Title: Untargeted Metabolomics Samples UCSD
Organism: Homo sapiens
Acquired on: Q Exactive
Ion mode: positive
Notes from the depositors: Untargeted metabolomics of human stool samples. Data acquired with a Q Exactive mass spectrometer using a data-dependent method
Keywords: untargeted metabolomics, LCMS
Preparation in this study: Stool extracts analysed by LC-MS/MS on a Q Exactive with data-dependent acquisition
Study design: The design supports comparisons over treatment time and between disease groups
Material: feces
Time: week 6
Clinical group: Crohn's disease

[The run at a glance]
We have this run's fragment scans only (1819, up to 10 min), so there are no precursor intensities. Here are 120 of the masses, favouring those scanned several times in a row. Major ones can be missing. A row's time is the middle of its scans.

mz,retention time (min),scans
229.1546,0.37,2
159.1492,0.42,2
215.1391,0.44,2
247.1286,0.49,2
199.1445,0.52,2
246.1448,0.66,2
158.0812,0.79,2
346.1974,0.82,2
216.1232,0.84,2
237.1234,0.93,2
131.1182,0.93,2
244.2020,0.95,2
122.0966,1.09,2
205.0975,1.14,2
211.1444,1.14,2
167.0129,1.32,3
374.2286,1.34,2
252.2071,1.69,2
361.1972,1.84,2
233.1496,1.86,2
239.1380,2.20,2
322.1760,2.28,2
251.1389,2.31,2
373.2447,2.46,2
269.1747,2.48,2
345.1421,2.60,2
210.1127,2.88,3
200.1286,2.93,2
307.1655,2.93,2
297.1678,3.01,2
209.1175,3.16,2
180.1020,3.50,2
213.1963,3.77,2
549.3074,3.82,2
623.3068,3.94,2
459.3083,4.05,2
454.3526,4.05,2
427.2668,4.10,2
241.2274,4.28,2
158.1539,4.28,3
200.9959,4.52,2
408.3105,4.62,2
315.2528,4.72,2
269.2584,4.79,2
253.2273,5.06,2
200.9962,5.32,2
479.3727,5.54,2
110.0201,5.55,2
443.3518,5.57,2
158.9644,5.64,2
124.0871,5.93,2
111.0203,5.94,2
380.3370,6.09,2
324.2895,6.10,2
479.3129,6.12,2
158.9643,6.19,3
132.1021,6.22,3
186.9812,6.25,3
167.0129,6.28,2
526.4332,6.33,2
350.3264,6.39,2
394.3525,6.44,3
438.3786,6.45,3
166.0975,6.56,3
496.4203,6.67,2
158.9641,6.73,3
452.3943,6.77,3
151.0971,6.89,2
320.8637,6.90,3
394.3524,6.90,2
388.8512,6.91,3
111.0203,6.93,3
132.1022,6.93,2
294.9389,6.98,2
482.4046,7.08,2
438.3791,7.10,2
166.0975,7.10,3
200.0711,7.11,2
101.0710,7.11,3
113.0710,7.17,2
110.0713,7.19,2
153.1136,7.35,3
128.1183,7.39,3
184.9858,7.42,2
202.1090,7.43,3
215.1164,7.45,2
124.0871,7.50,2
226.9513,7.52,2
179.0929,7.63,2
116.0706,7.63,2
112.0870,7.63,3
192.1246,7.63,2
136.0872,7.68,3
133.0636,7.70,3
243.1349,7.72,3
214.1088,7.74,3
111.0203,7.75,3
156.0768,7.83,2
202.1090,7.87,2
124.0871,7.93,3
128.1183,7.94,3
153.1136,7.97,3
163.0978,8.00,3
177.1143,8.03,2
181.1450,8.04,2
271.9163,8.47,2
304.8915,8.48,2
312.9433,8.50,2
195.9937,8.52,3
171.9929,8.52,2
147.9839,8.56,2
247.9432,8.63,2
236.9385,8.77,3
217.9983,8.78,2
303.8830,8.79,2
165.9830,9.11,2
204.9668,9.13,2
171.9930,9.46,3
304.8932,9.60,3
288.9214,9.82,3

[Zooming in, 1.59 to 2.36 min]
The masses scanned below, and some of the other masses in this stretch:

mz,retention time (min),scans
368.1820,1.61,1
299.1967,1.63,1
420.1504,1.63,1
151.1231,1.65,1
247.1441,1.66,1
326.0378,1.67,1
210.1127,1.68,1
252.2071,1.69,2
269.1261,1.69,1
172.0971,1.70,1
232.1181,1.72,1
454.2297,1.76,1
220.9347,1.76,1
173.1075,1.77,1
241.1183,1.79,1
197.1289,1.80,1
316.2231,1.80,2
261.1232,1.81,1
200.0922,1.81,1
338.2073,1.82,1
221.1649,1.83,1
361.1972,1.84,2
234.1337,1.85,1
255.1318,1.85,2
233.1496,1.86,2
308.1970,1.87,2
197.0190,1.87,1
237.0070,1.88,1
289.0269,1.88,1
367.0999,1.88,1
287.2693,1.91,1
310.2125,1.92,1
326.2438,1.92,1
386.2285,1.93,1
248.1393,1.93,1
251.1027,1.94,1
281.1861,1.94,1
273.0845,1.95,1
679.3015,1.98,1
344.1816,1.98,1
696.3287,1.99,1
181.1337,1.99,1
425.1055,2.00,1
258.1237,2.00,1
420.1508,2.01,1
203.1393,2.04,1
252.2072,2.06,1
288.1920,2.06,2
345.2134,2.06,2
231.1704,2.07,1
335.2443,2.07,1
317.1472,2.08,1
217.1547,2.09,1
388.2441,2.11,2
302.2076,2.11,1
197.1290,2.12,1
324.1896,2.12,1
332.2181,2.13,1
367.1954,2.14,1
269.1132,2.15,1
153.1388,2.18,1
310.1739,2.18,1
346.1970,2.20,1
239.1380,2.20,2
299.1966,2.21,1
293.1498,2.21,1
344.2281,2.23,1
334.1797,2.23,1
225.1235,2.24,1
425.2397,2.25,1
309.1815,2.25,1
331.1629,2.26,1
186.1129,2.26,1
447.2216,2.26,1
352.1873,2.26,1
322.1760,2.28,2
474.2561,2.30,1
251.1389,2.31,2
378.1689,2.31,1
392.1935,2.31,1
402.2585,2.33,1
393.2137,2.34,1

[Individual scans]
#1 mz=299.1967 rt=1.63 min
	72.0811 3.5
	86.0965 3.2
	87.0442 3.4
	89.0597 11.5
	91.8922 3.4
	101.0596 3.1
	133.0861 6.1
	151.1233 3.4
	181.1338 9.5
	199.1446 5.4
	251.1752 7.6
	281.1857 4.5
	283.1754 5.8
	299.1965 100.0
Tentative composition C15H27N2O4+.
Peaks:
  72.0811 = C4H10N+
  86.0965 = C5H12N+
  87.0442 = C4H7O2+
  101.0596 = C5H9O2+
  151.1233 = C9H15N2+
  181.1338 = C10H17N2O+
  199.1446 = C10H19N2O2+
  251.1752 = C14H23N2O2+ loss of CH4O2
  281.1857 = C15H25N2O3+ loss of H2O
  299.1965 = C15H27N2O4+ (precursor)

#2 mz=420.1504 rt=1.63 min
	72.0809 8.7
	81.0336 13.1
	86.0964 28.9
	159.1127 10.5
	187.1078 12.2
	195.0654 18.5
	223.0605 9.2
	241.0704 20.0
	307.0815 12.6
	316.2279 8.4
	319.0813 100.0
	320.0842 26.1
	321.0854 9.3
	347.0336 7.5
Low-mass fragments fit 86.0964 C5H12N+, 81.0336 C5H5O+, 72.0809 C4H10N+. Commonly read as 86.0964 (leucine or isoleucine immonium), though other structures fit. No confident formula. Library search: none.

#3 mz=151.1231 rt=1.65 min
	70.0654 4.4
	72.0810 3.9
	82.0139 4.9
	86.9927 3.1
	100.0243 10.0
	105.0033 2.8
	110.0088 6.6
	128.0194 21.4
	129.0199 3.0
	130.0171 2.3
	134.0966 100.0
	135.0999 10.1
Tentative composition C9H15N2+. Possibly formed in the source.
Peaks:
  70.0654 = C4H8N+ loss of C5H7N
  134.0966 = C9H12N+ loss of NH3

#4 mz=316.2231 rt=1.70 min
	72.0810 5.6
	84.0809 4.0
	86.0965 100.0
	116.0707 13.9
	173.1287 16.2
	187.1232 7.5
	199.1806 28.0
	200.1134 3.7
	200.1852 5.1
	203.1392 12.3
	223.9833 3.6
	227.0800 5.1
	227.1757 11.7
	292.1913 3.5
Likely formula C15H29N3O4 ([M+H]+, ion C15H30N3O4+).
Peaks:
  72.0810 = C4H10N+
  86.0965 = C5H12N+
  116.0707 = C5H10NO2+
  173.1287 = C8H17N2O2+
  187.1232 = C12H15N2+
  199.1806 = C11H23N2O+
  203.1392 = C9H19N2O3+
  227.1757 = C12H23N2O2+ loss of C3H7NO2

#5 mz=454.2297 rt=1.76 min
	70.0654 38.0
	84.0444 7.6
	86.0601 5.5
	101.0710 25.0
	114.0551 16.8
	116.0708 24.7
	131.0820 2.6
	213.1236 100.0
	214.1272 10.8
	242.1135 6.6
Composition C20H32N5O7+; not identified further. Likely class: Polypeptides.
Peaks:
  70.0654 = C4H8N+
  84.0444 = C4H6NO+
  86.0601 = C4H8NO+
  101.0710 = C4H9N2O+
  114.0551 = C5H8NO2+
  116.0708 = C5H10NO2+
  213.1236 = C10H17N2O3+
  242.1135 = C10H16N3O4+

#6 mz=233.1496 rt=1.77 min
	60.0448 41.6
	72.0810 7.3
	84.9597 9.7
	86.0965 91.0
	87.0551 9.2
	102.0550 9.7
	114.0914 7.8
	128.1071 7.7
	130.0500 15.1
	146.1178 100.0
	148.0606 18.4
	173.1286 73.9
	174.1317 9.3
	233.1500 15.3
Level 3: related to the [M+H]+ ion of Ser-Ile, CCC(C)C(NC(=O)C(N)CO)C(=O)O, with +CH2 (+14.0157 Da). That gives C10H20N2O4 ([M+H]+). Suggests one more CH2 (methylated form or homolog). The link is tentative.
Peaks:
  60.0448 = C2H6NO+
  72.0810 = C4H10N+
  86.0965 = C5H12N+
  87.0551 = C3H7N2O+
  102.0550 = C4H8NO2+
  114.0914 = C6H12NO+
  128.1071 = C7H14NO+
  130.0500 = C5H8NO3+
  146.1178 = C7H16NO2+ loss of C3H5NO2
  173.1286 = C8H17N2O2+ loss of C2H4O2
  233.1500 = C10H21N2O4+ (precursor)

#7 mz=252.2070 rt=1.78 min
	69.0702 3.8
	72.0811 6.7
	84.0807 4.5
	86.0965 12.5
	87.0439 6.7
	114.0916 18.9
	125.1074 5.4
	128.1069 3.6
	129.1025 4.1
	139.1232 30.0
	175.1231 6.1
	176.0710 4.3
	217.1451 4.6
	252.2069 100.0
Tentative composition C14H26N3O+.
Peaks:
  69.0702 = C5H9+
  72.0811 = C4H10N+
  84.0807 = C5H10N+
  86.0965 = C5H12N+
  114.0916 = C6H12NO+
  125.1074 = C7H13N2+
  128.1069 = C7H14NO+
  129.1025 = C6H13N2O+
  139.1232 = C8H15N2+
  175.1231 = C11H15N2+
  252.2069 = C14H26N3O+ (precursor)

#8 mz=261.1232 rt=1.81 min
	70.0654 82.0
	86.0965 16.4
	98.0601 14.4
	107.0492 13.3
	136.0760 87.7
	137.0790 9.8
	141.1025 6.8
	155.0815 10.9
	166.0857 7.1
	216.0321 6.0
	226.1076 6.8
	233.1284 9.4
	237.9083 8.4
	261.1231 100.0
[M+H]+ of C14H16N2O3. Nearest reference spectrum cyclo(tyrosyl-prolyl), O=C1C(Cc2ccc(O)cc2)N=C(O)C2CCCN12; the fit is partial, so an isomer is as likely. Belongs to Organic acids and derivatives > Carboxylic acids and derivatives.
Peaks:
  70.0654 = C4H8N+
  98.0601 = C5H8NO+
  107.0492 = C7H7O+
  136.0760 = C8H10NO+
  155.0815 = C7H11N2O2+
  233.1284 = C13H17N2O2+ loss of CO
  261.1231 = C14H17N2O3+ (precursor)

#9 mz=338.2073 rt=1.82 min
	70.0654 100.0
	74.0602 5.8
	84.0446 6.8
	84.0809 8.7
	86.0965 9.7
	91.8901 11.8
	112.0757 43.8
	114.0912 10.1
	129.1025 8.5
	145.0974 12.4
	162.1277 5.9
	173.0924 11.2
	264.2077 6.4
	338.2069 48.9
Likely formula C17H27N3O4 ([M+H]+, ion C17H28N3O4+).
Peaks:
  70.0654 = C4H8N+
  74.0602 = C3H8NO+
  84.0446 = C4H6NO+
  84.0809 = C5H10N+
  86.0965 = C5H12N+
  112.0757 = C6H10NO+
  114.0912 = C6H12NO+
  129.1025 = C6H13N2O+
  145.0974 = C6H13N2O2+
  162.1277 = C11H16N+
  173.0924 = C7H13N2O3+
  264.2077 = C15H26N3O+ loss of C2H2O3
  338.2069 = C17H28N3O4+ (precursor)

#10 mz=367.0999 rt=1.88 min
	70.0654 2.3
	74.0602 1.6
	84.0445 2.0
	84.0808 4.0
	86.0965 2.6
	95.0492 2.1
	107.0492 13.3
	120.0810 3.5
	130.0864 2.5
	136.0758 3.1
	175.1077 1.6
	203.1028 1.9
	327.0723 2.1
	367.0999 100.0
Low-mass fragments fit 136.0758 C8H10NO+, 130.0864 C6H12NO2+, 120.0810 C8H10N+, 107.0492 C7H7O+, 95.0492 C6H7O+, 86.0965 C5H12N+, 84.0808 C5H10N+, 84.0445 C4H6NO+, 74.0602 C3H8NO+, 70.0654 C4H8N+. Commonly read as 136.0758 (tyrosine immonium), 120.0810 (phenylalanine immonium), 86.0965 (leucine or isoleucine immonium), though other structures fit. No confident formula. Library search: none.

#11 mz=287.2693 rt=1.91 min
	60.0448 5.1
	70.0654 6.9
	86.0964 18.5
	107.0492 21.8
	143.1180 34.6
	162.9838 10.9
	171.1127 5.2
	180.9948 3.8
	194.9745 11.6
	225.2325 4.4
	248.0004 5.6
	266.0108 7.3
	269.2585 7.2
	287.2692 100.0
Tentative composition C16H35N2O2+.
Peaks:
  60.0448 = C2H6NO+
  70.0654 = C4H8N+
  86.0964 = C5H12N+
  107.0492 = C7H7O+
  143.1180 = C7H15N2O+
  225.2325 = C14H29N2+ loss of C2H6O2
  269.2585 = C16H33N2O+ loss of H2O
  287.2692 = C16H35N2O2+ (precursor)

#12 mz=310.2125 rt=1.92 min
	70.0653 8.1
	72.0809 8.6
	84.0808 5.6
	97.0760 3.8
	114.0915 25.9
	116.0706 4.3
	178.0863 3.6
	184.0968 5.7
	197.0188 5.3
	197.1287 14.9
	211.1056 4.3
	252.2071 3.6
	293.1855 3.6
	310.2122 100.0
Composition C16H28N3O3+; not identified further.
Peaks:
  70.0653 = C4H8N+
  72.0809 = C4H10N+
  84.0808 = C5H10N+
  97.0760 = C5H9N2+
  114.0915 = C6H12NO+
  116.0706 = C5H10NO2+
  178.0863 = C10H12NO2+
  184.0968 = C9H14NO3+
  197.1287 = C10H17N2O2+
  252.2071 = C14H26N3O+ loss of C2H2O2
  293.1855 = C16H25N2O3+ loss of NH3
  310.2122 = C16H28N3O3+ (precursor)

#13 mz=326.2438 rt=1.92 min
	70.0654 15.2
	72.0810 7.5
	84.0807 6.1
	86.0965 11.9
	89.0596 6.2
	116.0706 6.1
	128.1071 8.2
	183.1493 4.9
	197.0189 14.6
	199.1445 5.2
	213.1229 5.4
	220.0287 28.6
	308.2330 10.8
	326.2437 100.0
Tentative composition C17H32N3O3+.
Peaks:
  70.0654 = C4H8N+
  72.0810 = C4H10N+
  84.0807 = C5H10N+
  86.0965 = C5H12N+
  116.0706 = C5H10NO2+
  128.1071 = C7H14NO+
  183.1493 = C10H19N2O+
  199.1445 = C10H19N2O2+
  213.1229 = C10H17N2O3+
  308.2330 = C17H30N3O2+ loss of H2O
  326.2437 = C17H32N3O3+ (precursor)

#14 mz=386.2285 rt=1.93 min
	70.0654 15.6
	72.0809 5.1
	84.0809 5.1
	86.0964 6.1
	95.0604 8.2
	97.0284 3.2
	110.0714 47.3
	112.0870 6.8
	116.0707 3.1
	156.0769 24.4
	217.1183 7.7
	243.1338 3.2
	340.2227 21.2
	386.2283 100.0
Tentative composition C18H32N3O6+. Likely class: Carboxylic acids and derivatives.
Peaks:
  70.0654 = C4H8N+
  72.0809 = C4H10N+
  84.0809 = C5H10N+
  86.0964 = C5H12N+
  95.0604 = C5H7N2+
  97.0284 = C5H5O2+
  110.0714 = C5H8N3+
  112.0870 = C5H10N3+
  116.0707 = C5H10NO2+
  156.0769 = C6H10N3O2+
  217.1183 = C9H17N2O4+
  243.1338 = C11H19N2O4+
  340.2227 = C17H30N3O4+ loss of CH2O2
  386.2283 = C18H32N3O6+ (precursor)

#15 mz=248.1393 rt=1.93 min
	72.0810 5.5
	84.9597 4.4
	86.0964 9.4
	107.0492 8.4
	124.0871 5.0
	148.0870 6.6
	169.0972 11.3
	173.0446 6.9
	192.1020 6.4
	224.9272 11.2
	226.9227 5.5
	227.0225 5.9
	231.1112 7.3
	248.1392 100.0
Likely formula C13H17N3O2 ([M+H]+, ion C13H18N3O2+).
Peaks:
  72.0810 = C4H10N+
  86.0964 = C5H12N+
  107.0492 = C7H7O+
  124.0871 = C6H10N3+
  148.0870 = C8H10N3+
  169.0972 = C8H13N2O2+ loss of C5H5N
  192.1020 = C11H14NO2+ loss of C2H4N2
  248.1392 = C13H18N3O2+ (precursor)

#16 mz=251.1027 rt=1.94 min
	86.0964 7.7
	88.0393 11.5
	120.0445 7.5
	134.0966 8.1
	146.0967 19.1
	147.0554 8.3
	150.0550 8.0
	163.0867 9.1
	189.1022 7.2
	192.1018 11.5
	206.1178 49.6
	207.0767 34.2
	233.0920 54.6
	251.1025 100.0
Composition C12H15N2O4+; not identified further.
Peaks:
  88.0393 = C3H6NO2+
  120.0445 = C7H6NO+
  134.0966 = C9H12N+
  146.0967 = C10H12N+
  147.0554 = C8H7N2O+
  150.0550 = C8H8NO2+
  163.0867 = C9H11N2O+ loss of C3H4O3
  189.1022 = C11H13N2O+ loss of CH2O3
  192.1018 = C11H14NO2+ loss of CHNO2
  207.0767 = C10H11N2O3+ loss of C2H4O
  233.0920 = C12H13N2O3+ loss of H2O
  251.1025 = C12H15N2O4+ (precursor)

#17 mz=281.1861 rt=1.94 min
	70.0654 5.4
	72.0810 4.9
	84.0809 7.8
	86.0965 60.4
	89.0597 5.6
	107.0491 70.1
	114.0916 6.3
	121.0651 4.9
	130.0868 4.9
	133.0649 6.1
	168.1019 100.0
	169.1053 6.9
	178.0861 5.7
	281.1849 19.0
Tentative composition C15H25N2O3+. This spectrum alone may not be enough to confirm it.
Peaks:
  70.0654 = C4H8N+
  72.0810 = C4H10N+
  84.0809 = C5H10N+
  86.0965 = C5H12N+
  107.0491 = C7H7O+
  114.0916 = C6H12NO+
  121.0651 = C8H9O+
  130.0868 = C6H12NO2+
  133.0649 = C9H9O+
  168.1019 = C9H14NO2+
  178.0861 = C10H12NO2+
  281.1849 = C15H25N2O3+ (precursor)

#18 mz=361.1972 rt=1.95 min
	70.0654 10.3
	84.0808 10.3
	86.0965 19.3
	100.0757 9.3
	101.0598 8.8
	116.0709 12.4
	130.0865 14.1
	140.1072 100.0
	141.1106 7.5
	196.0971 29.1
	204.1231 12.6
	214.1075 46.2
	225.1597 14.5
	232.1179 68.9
Tentative composition C16H29N2O7+. This scan alone may not settle the call.
Peaks:
  70.0654 = C4H8N+
  84.0808 = C5H10N+
  86.0965 = C5H12N+
  100.0757 = C5H10NO+
  101.0598 = C5H9O2+
  116.0709 = C5H10NO2+
  130.0865 = C6H12NO2+
  140.1072 = C8H14NO+
  196.0971 = C10H14NO3+
  204.1231 = C9H18NO4+
  214.1075 = C10H16NO4+
  225.1597 = C12H21N2O2+
  232.1179 = C10H18NO5+

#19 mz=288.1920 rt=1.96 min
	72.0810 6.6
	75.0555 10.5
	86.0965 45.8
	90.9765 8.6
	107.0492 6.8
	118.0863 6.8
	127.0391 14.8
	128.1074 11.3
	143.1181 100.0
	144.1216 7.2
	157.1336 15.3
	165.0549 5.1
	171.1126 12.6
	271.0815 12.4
Likely formula C13H25N3O4 ([M+H]+, ion C13H26N3O4+).
Structure candidates for C13H25N3O4 [M+H]+, most likely first:
  Gly-Ile-Val, CCC(C)C(NC(=O)CN)C(=O)NC(C(=O)O)C(C)C 0.24
  Gly-Leu-Val, CC(C)CC(NC(=O)CN)C(=O)NC(C(=O)O)C(C)C 0.04
  something else 0.72
Peaks:
  72.0810 = C4H10N+
  75.0555 = C2H7N2O+
  86.0965 = C5H12N+
  107.0492 = C7H7O+
  118.0863 = C5H12NO2+
  127.0391 = C6H7O3+
  128.1074 = C7H14NO+
  143.1181 = C7H15N2O+
  157.1336 = C8H17N2O+
  171.1126 = C8H15N2O2+

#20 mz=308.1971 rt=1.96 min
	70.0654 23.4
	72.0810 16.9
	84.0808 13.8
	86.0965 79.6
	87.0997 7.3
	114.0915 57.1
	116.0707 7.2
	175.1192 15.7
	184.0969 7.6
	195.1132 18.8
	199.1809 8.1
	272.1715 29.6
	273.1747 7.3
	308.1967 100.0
Likely formula C16H25N3O3 ([M+H]+, ion C16H26N3O3+).
Peaks:
  70.0654 = C4H8N+
  72.0810 = C4H10N+
  84.0808 = C5H10N+
  86.0965 = C5H12N+
  114.0915 = C6H12NO+
  116.0707 = C5H10NO2+
  184.0969 = C9H14NO3+
  195.1132 = C10H15N2O2+
  199.1809 = C11H23N2O+
  308.1967 = C16H26N3O3+ (precursor)

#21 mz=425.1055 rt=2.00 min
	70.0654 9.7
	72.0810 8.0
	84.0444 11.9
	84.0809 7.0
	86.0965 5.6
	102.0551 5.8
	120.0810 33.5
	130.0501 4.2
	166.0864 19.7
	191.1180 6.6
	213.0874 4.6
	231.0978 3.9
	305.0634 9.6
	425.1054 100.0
Low-mass fragments fit 130.0501 C5H8NO3+, 120.0810 C8H10N+, 102.0551 C4H8NO2+, 86.0965 C5H12N+, 84.0809 C5H10N+, 84.0444 C4H6NO+, 72.0810 C4H10N+, 70.0654 C4H8N+. Commonly read as 120.0810 (phenylalanine immonium), 86.0965 (leucine or isoleucine immonium), 84.0809 (lysine or pipecolate immonium), though other structures fit. No confident formula. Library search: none.

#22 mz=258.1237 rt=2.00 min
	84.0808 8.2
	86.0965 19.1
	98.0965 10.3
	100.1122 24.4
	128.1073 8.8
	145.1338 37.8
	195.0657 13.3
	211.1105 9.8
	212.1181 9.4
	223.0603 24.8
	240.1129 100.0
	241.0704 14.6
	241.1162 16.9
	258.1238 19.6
Likely formula C14H15N3O2 ([M+H]+, ion C14H16N3O2+).

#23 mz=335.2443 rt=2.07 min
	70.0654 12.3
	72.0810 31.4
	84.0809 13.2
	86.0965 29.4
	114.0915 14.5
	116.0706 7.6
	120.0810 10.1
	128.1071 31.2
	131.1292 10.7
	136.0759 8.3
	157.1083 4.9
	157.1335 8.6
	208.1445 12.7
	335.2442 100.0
Low-mass fragments fit 157.1335 C8H17N2O+, 157.1083 C6H13N4O+, 136.0759 C8H10NO+, 131.1292 C5H15N4+, 128.1071 C7H14NO+, 120.0810 C8H10N+, 116.0706 C5H10NO2+, 114.0915 C6H12NO+, 86.0965 C5H12N+, 84.0809 C5H10N+, 72.0810 C4H10N+, 70.0654 C4H8N+. Commonly read as 136.0759 (tyrosine immonium), 120.0810 (phenylalanine immonium), 86.0965 (leucine or isoleucine immonium), though other structures fit. Ranked ion formulas (unconfirmed): C18H31N4O2+ 0.49. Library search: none.

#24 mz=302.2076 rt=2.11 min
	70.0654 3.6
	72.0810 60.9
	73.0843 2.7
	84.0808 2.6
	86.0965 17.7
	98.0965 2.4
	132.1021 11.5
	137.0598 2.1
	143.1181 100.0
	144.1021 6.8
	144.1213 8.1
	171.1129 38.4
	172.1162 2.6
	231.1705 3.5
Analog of H-Leu-Ile-OH (CCC(C)C(NC(=O)C(N)CC(C)C)C(=O)O); mass difference +57.0215, +C2H3NO. Ion C14H28N3O4+, neutral C14H27N3O4. Treat the relationship as a lead only.
Peaks:
  70.0654 = C4H8N+
  72.0810 = C4H10N+
  84.0808 = C5H10N+
  86.0965 = C5H12N+
  132.1021 = C6H14NO2+
  143.1181 = C7H15N2O+

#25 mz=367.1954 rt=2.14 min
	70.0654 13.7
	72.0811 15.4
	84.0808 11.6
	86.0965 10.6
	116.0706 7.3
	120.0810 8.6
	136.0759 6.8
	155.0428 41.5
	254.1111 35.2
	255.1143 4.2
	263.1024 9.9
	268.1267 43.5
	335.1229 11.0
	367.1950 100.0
Likely formula C15H28N4O5 ([M+Na]+, ion C15H28N4NaO5+).
Peaks:
  70.0654 = C4H8N+
  72.0811 = C4H10N+
  84.0808 = C5H10N+
  86.0965 = C5H12N+
  116.0706 = C5H10NO2+
  120.0810 = C8H10N+
  136.0759 = C8H10NO+
  155.0428 = C4H8N2NaO3+
  254.1111 = C9H17N3NaO4+
  268.1267 = C10H19N3NaO4+ loss of C5H9NO
  367.1950 = C15H28N4NaO5+ (precursor)

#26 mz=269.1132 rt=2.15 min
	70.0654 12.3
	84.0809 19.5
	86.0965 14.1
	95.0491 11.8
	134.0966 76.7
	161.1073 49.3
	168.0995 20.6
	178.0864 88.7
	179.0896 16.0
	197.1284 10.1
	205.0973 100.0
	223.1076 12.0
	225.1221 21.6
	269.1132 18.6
Likely formula C12H16N2O5 ([M+H]+, ion C12H17N2O5+). Likely class: Carboxylic acids and derivatives.
Structure candidates for C12H16N2O5 [M+H]+, most likely first:
  NC(CCCCn1c(C=O)ccc1C(=O)O)C(=O)O (in silico) 0.18
  something else 0.82
Peaks:
  70.0654 = C4H8N+
  84.0809 = C5H10N+
  86.0965 = C5H12N+
  95.0491 = C6H7O+
  134.0966 = C9H12N+
  161.1073 = C10H13N2+
  178.0864 = C10H12NO2+ loss of C2H5NO3
  197.1284 = C10H17N2O2+ loss of C2O3
  205.0973 = C11H13N2O2+ loss of CH2O2 + H2O
  223.1076 = C11H15N2O3+ loss of CH2O2
  269.1132 = C12H17N2O5+ (precursor)

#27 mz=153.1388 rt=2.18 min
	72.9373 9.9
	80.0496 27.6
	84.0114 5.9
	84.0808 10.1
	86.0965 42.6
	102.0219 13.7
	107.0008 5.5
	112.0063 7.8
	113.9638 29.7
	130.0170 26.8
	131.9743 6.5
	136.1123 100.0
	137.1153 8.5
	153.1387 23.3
Composition C9H17N2+; not identified further.
Peaks:
  80.0496 = C5H6N+ loss of C4H11N
  84.0808 = C5H10N+ loss of C4H7N
  86.0965 = C5H12N+ loss of C4H5N
  136.1123 = C9H14N+ loss of NH3
  153.1387 = C9H17N2+ (precursor)

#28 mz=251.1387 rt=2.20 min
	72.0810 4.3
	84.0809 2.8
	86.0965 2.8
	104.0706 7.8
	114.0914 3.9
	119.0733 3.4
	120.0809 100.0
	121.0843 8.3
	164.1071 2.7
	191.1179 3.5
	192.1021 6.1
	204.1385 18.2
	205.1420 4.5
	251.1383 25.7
Likely formula C13H18N2O3 ([M+H]+, ion C13H19N2O3+). Likely class: Carboxylic acids and derivatives.
Peaks:
  72.0810 = C4H10N+
  104.0706 = C4H10NO2+
  120.0809 = C8H10N+
  192.1021 = C11H14NO2+ loss of C2H5NO
  251.1383 = C13H19N2O3+ (precursor)

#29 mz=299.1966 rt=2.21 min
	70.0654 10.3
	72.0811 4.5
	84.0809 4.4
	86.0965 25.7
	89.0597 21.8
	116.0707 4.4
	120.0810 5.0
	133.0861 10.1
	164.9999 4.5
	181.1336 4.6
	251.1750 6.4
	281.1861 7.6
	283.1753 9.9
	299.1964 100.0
Tentative composition C15H27N2O4+.
Peaks:
  70.0654 = C4H8N+
  72.0811 = C4H10N+
  84.0809 = C5H10N+
  86.0965 = C5H12N+
  116.0707 = C5H10NO2+
  120.0810 = C8H10N+
  181.1336 = C10H17N2O+
  251.1750 = C14H23N2O2+ loss of CH4O2
  281.1861 = C15H25N2O3+ loss of H2O
  299.1964 = C15H27N2O4+ (precursor)

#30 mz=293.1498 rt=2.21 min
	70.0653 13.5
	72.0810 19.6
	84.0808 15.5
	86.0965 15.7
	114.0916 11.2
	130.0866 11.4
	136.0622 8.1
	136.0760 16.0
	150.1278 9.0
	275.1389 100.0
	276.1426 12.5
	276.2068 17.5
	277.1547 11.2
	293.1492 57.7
Tentative composition C15H21N2O4+.
Peaks:
  70.0653 = C4H8N+
  72.0810 = C4H10N+
  84.0808 = C5H10N+
  86.0965 = C5H12N+
  114.0916 = C6H12NO+
  130.0866 = C6H12NO2+
  136.0760 = C8H10NO+
  150.1278 = C10H16N+
  275.1389 = C15H19N2O3+ loss of H2O
  293.1492 = C15H21N2O4+ (precursor)

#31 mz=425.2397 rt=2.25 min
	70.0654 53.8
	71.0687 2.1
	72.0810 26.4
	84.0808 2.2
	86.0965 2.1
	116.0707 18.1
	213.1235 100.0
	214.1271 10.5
Composition C20H33N4O6+; not identified further. Likely class: Polypeptides.
Peaks:
  70.0654 = C4H8N+
  72.0810 = C4H10N+
  116.0707 = C5H10NO2+
  213.1235 = C10H17N2O3+

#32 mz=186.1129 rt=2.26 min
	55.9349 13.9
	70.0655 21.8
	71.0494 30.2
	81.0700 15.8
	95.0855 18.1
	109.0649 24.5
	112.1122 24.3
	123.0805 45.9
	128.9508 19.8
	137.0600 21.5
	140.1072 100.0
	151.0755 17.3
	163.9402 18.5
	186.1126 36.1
Composition C9H16NO3+; not identified further.
Peaks:
  70.0655 = C4H8N+
  71.0494 = C4H7O+
  81.0700 = C6H9+
  95.0855 = C7H11+ loss of C2H5NO3
  109.0649 = C7H9O+ loss of C2H7NO2
  112.1122 = C7H14N+ loss of C2H2O3
  123.0805 = C8H11O+ loss of CH5NO2
  137.0600 = C8H9O2+
  140.1072 = C8H14NO+ loss of CH2O2
  151.0755 = C9H11O2+ loss of H2O + NH3
  186.1126 = C9H16NO3+ (precursor)

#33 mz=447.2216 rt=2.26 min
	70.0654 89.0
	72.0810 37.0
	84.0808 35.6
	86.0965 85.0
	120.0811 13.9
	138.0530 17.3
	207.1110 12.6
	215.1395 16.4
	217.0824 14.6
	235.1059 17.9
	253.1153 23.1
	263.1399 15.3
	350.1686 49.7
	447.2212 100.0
Likely formula C20H32N4O6 ([M+Na]+, ion C20H32N4NaO6+).
Structure candidates for C20H32N4O6 [M+Na]+, most likely first:
  CC(=O)NC(C)C(=O)NC(C(=O)N1CCCC1C(=O)N1CCCC1C(=O)O)C(C)C (in silico) 0.11
  something else 0.89
Peaks:
  70.0654 = C4H8N+
  72.0810 = C4H10N+
  84.0808 = C5H10N+
  86.0965 = C5H12N+
  120.0811 = C8H10N+
  138.0530 = C5H9NNaO2+
  207.1110 = C9H16N2NaO2+
  215.1395 = C10H19N2O3+
  217.0824 = C8H13N2O5+
  235.1059 = C10H16N2NaO3+
  350.1686 = C15H25N3NaO5+ loss of C5H7NO
  447.2212 = C20H32N4NaO6+ (precursor)

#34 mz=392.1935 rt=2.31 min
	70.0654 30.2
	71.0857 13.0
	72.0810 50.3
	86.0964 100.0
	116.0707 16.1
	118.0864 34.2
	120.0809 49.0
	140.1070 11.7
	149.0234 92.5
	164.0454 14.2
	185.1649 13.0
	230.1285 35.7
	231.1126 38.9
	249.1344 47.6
Low-mass fragments fit 140.1070 C8H14NO+, 120.0809 C8H10N+, 118.0864 C5H12NO2+, 116.0707 C5H10NO2+, 86.0964 C5H12N+, 72.0810 C4H10N+, 71.0857 C5H11+, 70.0654 C4H8N+. Commonly read as 120.0809 (phenylalanine immonium), 86.0964 (leucine or isoleucine immonium), 70.0654 (proline immonium), though other structures fit. No confident formula. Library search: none.

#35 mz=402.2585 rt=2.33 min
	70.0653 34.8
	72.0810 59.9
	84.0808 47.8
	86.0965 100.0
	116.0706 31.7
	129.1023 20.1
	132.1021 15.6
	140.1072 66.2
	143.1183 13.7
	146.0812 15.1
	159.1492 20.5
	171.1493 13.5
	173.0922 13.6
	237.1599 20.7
Low-mass fragments fit 173.0922 C7H13N2O3+, 171.1493 C9H19N2O+, 159.1492 C8H19N2O+, 146.0812 C6H12NO3+, 143.1183 C7H15N2O+, 140.1072 C8H14NO+, 132.1021 C6H14NO2+, 129.1023 C6H13N2O+, 116.0706 C5H10NO2+, 86.0965 C5H12N+, 84.0808 C5H10N+, 72.0810 C4H10N+, 70.0653 C4H8N+. Commonly read as 86.0965 (leucine or isoleucine immonium), 84.0808 (lysine or pipecolate immonium), 70.0653 (proline immonium), though other structures fit. No confident formula. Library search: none.

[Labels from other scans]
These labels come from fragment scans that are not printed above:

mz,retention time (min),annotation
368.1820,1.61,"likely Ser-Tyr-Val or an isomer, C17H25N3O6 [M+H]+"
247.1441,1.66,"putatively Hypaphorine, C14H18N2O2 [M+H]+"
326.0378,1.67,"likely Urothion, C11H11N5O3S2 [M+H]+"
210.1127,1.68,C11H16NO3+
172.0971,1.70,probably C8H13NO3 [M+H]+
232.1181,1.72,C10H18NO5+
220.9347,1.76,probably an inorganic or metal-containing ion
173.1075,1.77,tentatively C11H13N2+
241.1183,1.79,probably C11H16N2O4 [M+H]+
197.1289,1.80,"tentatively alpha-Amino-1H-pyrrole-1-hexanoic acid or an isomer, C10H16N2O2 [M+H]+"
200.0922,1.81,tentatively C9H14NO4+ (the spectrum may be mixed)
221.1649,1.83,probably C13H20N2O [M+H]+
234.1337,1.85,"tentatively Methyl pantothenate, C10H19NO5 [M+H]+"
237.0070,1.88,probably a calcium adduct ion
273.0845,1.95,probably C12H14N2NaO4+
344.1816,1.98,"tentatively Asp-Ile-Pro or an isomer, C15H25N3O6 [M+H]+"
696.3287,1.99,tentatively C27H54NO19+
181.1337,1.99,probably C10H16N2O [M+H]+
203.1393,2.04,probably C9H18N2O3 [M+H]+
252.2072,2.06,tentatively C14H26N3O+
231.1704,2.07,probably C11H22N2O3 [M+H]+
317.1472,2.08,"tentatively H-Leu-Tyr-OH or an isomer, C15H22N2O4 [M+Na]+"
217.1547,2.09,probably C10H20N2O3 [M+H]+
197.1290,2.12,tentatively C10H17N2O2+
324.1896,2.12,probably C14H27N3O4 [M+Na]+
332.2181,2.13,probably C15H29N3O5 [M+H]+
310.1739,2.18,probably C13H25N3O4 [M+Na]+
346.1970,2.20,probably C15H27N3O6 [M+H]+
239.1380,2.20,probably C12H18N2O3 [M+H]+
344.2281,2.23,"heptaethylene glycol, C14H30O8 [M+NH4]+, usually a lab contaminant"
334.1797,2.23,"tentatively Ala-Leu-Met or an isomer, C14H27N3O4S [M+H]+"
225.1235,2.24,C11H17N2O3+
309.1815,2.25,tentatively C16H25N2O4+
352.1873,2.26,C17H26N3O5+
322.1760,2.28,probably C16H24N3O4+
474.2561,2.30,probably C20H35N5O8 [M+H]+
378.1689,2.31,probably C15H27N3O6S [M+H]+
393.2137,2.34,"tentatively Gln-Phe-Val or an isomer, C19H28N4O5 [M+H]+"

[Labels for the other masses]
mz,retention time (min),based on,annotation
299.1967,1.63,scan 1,tentatively C15H27N2O4+
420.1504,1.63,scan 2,unknown
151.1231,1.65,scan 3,tentatively C9H15N2+
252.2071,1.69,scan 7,tentatively C14H26N3O+
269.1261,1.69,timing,probably [M+Na]+ of the molecule that gives 247.1441 (putatively Hypaphorine)
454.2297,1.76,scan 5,C20H32N5O7+
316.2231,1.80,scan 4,probably C15H29N3O4 [M+H]+
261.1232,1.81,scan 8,"tentatively cyclo(tyrosyl-prolyl) or an isomer, C14H16N2O3 [M+H]+"
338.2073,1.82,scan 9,probably C17H27N3O4 [M+H]+
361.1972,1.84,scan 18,tentatively C16H29N2O7+
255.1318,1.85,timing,probably [M+Na]+ of the molecule that gives 233.1496 (C10H20N2O4)
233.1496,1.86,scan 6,probably C10H20N2O4 [M+H]+
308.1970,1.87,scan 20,probably C16H25N3O3 [M+H]+
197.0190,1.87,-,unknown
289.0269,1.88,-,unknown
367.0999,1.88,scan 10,unknown
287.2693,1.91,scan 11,tentatively C16H35N2O2+
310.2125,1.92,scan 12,C16H28N3O3+
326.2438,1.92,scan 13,tentatively C17H32N3O3+
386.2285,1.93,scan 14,tentatively C18H32N3O6+
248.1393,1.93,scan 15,probably C13H17N3O2 [M+H]+
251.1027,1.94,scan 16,C12H15N2O4+
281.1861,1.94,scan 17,tentatively C15H25N2O3+
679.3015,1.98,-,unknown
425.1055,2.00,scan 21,unknown
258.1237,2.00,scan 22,probably C14H15N3O2 [M+H]+
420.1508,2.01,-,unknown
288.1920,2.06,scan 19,probably C13H25N3O4 [M+H]+
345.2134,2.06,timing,probably [M+H]+ of the molecule that gives 367.1954 (C15H28N4O5)
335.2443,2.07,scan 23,unknown
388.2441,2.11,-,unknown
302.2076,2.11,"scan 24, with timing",probably [M+H]+ of the molecule that gives 324.1896 (C14H27N3O4)
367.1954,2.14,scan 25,probably C15H28N4O5 [M+Na]+
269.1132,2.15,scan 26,probably C12H16N2O5 [M+H]+
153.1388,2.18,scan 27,C9H17N2+
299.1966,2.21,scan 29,tentatively C15H27N2O4+
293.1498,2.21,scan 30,tentatively C15H21N2O4+
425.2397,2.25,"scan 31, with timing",probably [M+H]+ of the molecule that gives 447.2216 (C20H32N4O6)
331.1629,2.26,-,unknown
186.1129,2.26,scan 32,C9H16NO3+
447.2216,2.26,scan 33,probably C20H32N4O6 [M+Na]+
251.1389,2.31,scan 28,probably C13H18N2O3 [M+H]+
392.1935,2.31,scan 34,unknown
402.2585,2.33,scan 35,unknown

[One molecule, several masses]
- At 1.66 min, 2 masses probably come from one molecule, putatively Hypaphorine (C14H18N2O2): 247.1441 [M+H]+ and 269.1261 [M+Na]+.
- At 1.86 min, 2 masses probably come from one molecule, C10H20N2O4: 233.1496 [M+H]+ and 255.1318 [M+Na]+.
- At 2.12 min, 2 masses probably come from one molecule, C14H27N3O4: 324.1896 [M+Na]+ and 302.2076 [M+H]+.
- At 2.14 min, 2 masses probably come from one molecule, C15H28N4O5: 367.1954 [M+Na]+ and 345.2134 [M+H]+.
- At 2.26 min, 2 masses probably come from one molecule, C20H32N4O6: 447.2216 [M+Na]+ and 425.2397 [M+H]+.